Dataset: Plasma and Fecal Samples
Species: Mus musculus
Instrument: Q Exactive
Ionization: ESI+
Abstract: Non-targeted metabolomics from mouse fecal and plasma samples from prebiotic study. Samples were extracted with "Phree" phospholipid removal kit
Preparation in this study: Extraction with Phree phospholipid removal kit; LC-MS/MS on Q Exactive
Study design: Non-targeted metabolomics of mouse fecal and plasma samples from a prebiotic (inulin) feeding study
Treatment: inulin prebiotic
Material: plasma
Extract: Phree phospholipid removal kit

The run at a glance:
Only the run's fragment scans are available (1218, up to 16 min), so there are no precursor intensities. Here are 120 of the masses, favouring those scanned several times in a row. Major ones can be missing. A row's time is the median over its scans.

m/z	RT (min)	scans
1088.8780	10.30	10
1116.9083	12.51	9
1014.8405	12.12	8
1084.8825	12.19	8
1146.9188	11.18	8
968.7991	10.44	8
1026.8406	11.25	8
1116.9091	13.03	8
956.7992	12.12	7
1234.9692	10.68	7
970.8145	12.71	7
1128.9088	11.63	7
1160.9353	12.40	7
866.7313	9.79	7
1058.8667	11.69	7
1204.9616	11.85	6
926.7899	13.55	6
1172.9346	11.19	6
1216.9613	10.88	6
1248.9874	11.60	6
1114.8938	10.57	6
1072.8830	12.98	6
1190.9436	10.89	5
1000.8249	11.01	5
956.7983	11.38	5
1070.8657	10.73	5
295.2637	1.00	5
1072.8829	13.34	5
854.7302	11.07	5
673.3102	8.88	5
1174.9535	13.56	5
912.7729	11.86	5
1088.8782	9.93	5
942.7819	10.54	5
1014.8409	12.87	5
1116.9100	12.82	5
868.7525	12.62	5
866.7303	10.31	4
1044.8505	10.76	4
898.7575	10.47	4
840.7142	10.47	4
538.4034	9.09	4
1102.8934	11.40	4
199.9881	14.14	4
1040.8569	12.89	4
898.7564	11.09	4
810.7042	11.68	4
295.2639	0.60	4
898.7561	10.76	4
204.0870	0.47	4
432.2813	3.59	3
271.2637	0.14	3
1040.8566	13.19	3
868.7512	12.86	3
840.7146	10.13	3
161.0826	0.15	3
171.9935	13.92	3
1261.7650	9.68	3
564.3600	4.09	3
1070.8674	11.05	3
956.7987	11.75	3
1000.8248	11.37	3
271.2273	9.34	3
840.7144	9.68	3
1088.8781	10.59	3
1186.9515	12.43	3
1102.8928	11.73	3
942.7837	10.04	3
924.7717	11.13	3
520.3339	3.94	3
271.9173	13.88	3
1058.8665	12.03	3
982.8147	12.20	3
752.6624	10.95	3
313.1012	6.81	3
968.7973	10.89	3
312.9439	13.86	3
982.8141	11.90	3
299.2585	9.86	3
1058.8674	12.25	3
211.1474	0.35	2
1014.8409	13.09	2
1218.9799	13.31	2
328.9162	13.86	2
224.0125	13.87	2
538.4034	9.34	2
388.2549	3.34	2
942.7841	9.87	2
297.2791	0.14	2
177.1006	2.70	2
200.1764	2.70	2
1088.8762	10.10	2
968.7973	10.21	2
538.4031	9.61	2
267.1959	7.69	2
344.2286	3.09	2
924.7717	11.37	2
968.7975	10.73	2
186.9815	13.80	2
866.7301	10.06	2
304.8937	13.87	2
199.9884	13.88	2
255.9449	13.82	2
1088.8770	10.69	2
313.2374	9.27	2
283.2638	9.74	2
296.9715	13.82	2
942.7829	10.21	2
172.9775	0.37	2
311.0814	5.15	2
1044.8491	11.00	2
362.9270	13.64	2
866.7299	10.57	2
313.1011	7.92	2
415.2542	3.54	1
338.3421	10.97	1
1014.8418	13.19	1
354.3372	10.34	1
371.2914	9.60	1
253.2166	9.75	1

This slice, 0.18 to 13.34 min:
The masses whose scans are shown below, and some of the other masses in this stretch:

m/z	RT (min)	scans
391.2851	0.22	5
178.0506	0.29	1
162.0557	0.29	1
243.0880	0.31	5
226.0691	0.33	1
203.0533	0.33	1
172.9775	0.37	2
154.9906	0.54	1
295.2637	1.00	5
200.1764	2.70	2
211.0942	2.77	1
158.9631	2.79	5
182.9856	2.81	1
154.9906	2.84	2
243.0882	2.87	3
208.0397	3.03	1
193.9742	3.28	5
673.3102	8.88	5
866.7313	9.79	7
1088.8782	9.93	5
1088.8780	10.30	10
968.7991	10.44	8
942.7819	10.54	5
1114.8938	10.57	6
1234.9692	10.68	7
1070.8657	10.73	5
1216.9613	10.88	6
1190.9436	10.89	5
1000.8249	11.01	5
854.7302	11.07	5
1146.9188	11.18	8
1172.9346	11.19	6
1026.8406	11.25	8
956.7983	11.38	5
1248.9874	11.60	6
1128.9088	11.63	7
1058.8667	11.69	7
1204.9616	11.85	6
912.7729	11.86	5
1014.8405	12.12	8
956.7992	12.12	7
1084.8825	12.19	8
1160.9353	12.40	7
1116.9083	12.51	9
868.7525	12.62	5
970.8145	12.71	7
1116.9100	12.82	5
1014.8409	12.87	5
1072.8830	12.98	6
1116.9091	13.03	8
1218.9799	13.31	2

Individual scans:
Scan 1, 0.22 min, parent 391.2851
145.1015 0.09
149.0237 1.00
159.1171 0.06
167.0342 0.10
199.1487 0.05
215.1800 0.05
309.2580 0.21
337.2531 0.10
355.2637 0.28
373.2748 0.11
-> Likely 12-Ketolithocholic acid, CC(CCC(=O)O)C1CCC2C3CCC4CC(O)CCC4(C)C3CC(=O)C12C or a close isomer (C24H38O4, [M+H]+). (p = 0.77). Likely class: Steroids and steroid derivatives.
Peak assignments:
- m/z 373.2748 C24H37O3+ loss of H2O
- m/z 355.2637 C24H35O2+ loss of 2 H2O
- m/z 337.2531 C24H33O+ loss of 3 H2O
- m/z 215.1800 C16H23+
- m/z 199.1487 C15H19+
- m/z 167.0342 C8H7O4+
- m/z 159.1171 C12H15+
- m/z 149.0237 C8H5O3+
- m/z 145.1015 C11H13+
Candidates for C24H38O4 [M+H]+, with the chance of each:
- 12-Ketolithocholic acid, CC(CCC(=O)O)C1CCC2C3CCC4CC(O)CCC4(C)C3CC(=O)C12C, p=0.20
- 3beta-Hydroxy-11-oxo-5beta-cholan-24-oic Acid, CC(CCC(=O)O)C1CCC2C3CCC4CC(O)CCC4(C)C3C(=O)CC12C, p=0.12
- 3alpha,7beta-Dihydroxy-5beta-chol-22-en-24-oic Acid, CC(C=CC(=O)O)C1CCC2C3C(O)CC4CC(O)CCC4(C)C3CCC12C, p=0.06
- 7beta-Hydroxy-12-oxo-5beta-cholan-24-oic Acid, CC(CCC(=O)O)C1CCC2C3C(O)CC4CCCCC4(C)C3CC(=O)C12C, p=0.05
- not listed, p=0.57

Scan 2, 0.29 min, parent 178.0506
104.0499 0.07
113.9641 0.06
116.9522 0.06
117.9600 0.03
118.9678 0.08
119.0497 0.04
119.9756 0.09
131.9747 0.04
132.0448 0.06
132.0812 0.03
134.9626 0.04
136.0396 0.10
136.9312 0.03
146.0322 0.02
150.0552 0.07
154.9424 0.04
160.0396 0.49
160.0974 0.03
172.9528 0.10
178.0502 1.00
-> Tentative composition C9H8NO3+. The call may need more than this one scan. (p = 0.56).
Peak assignments:
- m/z 178.0502 C9H8NO3+ (precursor)
- m/z 160.0396 C9H6NO2+ loss of H2O
- m/z 150.0552 C8H8NO2+ loss of CO
- m/z 136.0396 C7H6NO2+ loss of C2H2O
- m/z 132.0448 C8H6NO+ loss of CH2O2
- m/z 119.0497 C8H7O+ loss of CHNO2
- m/z 104.0499 C7H6N+ loss of C2H2O3

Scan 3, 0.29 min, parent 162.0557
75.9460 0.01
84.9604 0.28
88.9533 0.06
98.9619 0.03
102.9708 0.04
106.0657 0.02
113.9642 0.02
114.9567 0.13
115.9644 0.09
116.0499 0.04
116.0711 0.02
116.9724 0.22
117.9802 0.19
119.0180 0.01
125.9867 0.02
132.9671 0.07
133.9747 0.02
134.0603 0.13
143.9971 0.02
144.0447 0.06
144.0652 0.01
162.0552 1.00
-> Tentative composition C9H8NO2+.

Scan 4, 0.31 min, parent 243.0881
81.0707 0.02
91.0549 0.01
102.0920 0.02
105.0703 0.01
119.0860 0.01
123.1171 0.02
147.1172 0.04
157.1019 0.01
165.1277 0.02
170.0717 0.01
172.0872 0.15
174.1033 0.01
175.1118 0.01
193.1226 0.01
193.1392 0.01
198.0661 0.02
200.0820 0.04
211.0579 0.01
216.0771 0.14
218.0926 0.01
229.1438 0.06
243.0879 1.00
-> Likely lumichrome, Cc1cc2nc3[nH]c(=O)[nH]c(=O)c3nc2cc1C (C12H10N4O2, [M+H]+). (p = 0.73). Likely class: Pteridines and derivatives.
Peak assignments:
- m/z 243.0879 C12H11N4O2+ (precursor)
- m/z 216.0771 C11H10N3O2+ loss of HCN
- m/z 200.0820 C11H10N3O+ loss of HNCO
- m/z 198.0661 C11H8N3O+ loss of CH3NO
- m/z 172.0872 C10H10N3+ loss of C2HNO2
- m/z 170.0717 C10H8N3+ loss of C2H3NO2
- m/z 119.0860 C9H11+
- m/z 105.0703 C8H9+
- m/z 91.0549 C7H7+
Candidates for C12H10N4O2 [M+H]+, with the chance of each:
- lumichrome, Cc1cc2nc3[nH]c(=O)[nH]c(=O)c3nc2cc1C, p=0.73
- not listed, p=0.27

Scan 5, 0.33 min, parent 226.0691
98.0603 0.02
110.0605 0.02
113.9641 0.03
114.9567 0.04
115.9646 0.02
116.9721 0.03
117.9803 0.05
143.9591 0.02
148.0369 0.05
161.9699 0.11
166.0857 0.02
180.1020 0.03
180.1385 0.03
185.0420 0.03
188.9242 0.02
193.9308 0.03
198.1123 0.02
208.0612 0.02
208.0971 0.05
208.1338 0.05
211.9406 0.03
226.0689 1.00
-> Composition C8H13NNaO5+; not identified further. Another ion of the same compound would help confirm this.

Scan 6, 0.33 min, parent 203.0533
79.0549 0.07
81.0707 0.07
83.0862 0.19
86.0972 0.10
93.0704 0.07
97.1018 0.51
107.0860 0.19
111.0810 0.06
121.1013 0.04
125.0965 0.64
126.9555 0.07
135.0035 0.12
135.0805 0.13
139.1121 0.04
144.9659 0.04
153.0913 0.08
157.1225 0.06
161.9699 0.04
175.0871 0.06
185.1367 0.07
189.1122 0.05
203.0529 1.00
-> By mass alone: 79.0549 C6H7+. No formula scored well. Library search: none.

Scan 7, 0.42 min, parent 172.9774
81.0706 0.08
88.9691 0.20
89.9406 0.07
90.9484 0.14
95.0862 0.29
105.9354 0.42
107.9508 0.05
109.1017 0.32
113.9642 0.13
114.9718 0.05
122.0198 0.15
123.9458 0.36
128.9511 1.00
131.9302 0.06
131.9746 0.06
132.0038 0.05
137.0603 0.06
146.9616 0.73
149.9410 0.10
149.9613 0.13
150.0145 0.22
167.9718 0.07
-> Likely inorganic or metal-containing ion. (p = 0.80)

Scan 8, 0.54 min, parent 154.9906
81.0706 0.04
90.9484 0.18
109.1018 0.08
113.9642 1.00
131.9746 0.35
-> Likely iron adduct ion: FeC4H7N2O+. (p = 0.92)

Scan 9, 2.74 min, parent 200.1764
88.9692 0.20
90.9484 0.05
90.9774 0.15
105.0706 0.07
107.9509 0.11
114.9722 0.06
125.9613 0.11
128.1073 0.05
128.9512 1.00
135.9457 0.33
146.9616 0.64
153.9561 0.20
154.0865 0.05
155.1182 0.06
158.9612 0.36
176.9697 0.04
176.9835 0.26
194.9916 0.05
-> By mass alone: 155.1182 C8H15N2O+. No formula scored well. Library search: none.

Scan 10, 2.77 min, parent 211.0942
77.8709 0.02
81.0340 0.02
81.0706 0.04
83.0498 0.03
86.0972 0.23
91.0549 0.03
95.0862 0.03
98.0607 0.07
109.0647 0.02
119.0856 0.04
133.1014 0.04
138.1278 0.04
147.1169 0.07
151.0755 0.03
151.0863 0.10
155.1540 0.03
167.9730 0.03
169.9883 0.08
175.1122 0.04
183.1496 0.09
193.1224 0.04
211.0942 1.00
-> By mass alone: 95.0862 C7H11+, 83.0498 C5H7O+, 81.0706 C6H9+. No formula scored well. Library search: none.

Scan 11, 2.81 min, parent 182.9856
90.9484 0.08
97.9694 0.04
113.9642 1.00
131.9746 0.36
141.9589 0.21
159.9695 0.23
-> Likely inorganic or metal-containing ion. (p = 0.80)

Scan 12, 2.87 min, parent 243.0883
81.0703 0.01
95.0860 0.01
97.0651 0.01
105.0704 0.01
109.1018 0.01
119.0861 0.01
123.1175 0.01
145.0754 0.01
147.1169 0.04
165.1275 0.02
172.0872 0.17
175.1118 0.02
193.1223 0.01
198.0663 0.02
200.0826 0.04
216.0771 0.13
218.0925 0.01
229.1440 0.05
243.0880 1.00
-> Likely lumichrome, Cc1cc2nc3[nH]c(=O)[nH]c(=O)c3nc2cc1C (C12H10N4O2, [M+H]+). (p = 0.74). Likely class: Pteridines and derivatives.
Peak assignments:
- m/z 243.0880 C12H11N4O2+ (precursor)
- m/z 216.0771 C11H10N3O2+ loss of HCN
- m/z 200.0826 C11H10N3O+ loss of HNCO
- m/z 198.0663 C11H8N3O+ loss of CH3NO
- m/z 172.0872 C10H10N3+ loss of C2HNO2
- m/z 119.0861 C9H11+
- m/z 105.0704 C8H9+
Candidates for C12H10N4O2 [M+H]+, with the chance of each:
- lumichrome, Cc1cc2nc3[nH]c(=O)[nH]c(=O)c3nc2cc1C, p=0.74
- not listed, p=0.26

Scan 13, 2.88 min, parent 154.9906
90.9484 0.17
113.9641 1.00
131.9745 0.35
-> Likely iron adduct ion: FeC4H7N2O+. (p = 0.92)

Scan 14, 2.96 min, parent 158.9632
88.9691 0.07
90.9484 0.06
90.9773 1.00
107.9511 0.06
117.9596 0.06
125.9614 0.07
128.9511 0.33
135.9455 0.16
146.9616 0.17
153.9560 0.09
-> Likely salt cluster ion. (p = 0.80)

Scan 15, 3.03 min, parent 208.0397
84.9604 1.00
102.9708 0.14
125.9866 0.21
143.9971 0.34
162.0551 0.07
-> Likely calcium adduct ion: CaC7H10N3O2+. (p = 0.80)

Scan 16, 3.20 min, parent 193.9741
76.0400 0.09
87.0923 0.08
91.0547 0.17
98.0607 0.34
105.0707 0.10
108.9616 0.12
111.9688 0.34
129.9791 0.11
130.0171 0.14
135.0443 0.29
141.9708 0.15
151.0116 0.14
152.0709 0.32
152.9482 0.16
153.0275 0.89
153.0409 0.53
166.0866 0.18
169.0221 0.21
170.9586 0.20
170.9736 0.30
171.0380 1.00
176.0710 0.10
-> No formula scored well. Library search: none.

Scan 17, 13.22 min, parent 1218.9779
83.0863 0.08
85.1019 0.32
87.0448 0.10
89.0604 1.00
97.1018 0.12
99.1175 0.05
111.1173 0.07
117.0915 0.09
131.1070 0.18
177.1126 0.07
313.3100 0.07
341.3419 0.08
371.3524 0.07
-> By mass alone: 131.1070 C7H15O2+, 117.0915 C6H13O2+, 111.1173 C8H15+, 97.1018 C7H13+, 89.0604 C4H9O2+, 87.0448 C4H7O2+, 85.1019 C6H13+, 83.0863 C6H11+. Often a marker: 89.0604 (polyethylene glycol unit); isomers are possible. No formula scored well. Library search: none.

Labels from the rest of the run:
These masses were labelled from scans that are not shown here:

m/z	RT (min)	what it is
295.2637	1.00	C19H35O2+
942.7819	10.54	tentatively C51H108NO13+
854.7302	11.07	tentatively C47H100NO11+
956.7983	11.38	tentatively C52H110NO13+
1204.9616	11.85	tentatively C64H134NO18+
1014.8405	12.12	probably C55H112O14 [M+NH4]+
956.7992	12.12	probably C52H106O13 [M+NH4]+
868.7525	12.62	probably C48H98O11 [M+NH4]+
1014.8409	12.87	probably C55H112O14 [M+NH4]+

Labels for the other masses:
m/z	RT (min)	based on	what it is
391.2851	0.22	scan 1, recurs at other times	likely 12-Ketolithocholic acid or an isomer, C24H38O4 [M+H]+ (perhaps background, or a peak's tail)
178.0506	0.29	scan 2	tentatively C9H8NO3+
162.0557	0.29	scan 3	tentatively C9H8NO2+
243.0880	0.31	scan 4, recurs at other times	likely lumichrome, C12H10N4O2 [M+H]+ (perhaps background, or a peak's tail)
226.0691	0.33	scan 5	probably C8H13NNaO5+
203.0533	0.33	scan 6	no label
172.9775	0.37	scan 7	probably an inorganic or metal-containing ion
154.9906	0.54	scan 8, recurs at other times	probably an iron adduct ion (perhaps background, or a peak's tail)
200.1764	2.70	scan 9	no label
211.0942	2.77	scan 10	no label
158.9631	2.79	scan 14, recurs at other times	probably a salt cluster ion (perhaps background, or a peak's tail)
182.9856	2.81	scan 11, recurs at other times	probably an inorganic or metal-containing ion (perhaps background, or a peak's tail)
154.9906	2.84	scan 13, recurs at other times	probably an iron adduct ion (perhaps background, or a peak's tail)
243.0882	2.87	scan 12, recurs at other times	likely lumichrome, C12H10N4O2 [M+H]+ (perhaps background, or a peak's tail)
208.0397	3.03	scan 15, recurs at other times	probably a calcium adduct ion (perhaps background, or a peak's tail)
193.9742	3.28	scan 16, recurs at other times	no label (perhaps background, or a peak's tail)
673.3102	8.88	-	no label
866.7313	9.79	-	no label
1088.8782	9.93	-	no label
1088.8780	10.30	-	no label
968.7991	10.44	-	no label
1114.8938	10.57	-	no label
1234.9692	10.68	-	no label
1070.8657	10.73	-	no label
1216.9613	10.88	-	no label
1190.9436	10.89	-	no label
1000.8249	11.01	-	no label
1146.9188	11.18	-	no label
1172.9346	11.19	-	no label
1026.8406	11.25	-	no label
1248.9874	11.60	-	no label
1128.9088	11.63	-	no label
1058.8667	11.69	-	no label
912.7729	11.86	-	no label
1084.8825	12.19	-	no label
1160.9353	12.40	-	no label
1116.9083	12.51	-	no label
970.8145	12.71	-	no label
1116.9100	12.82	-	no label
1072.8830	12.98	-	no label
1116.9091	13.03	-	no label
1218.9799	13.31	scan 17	no label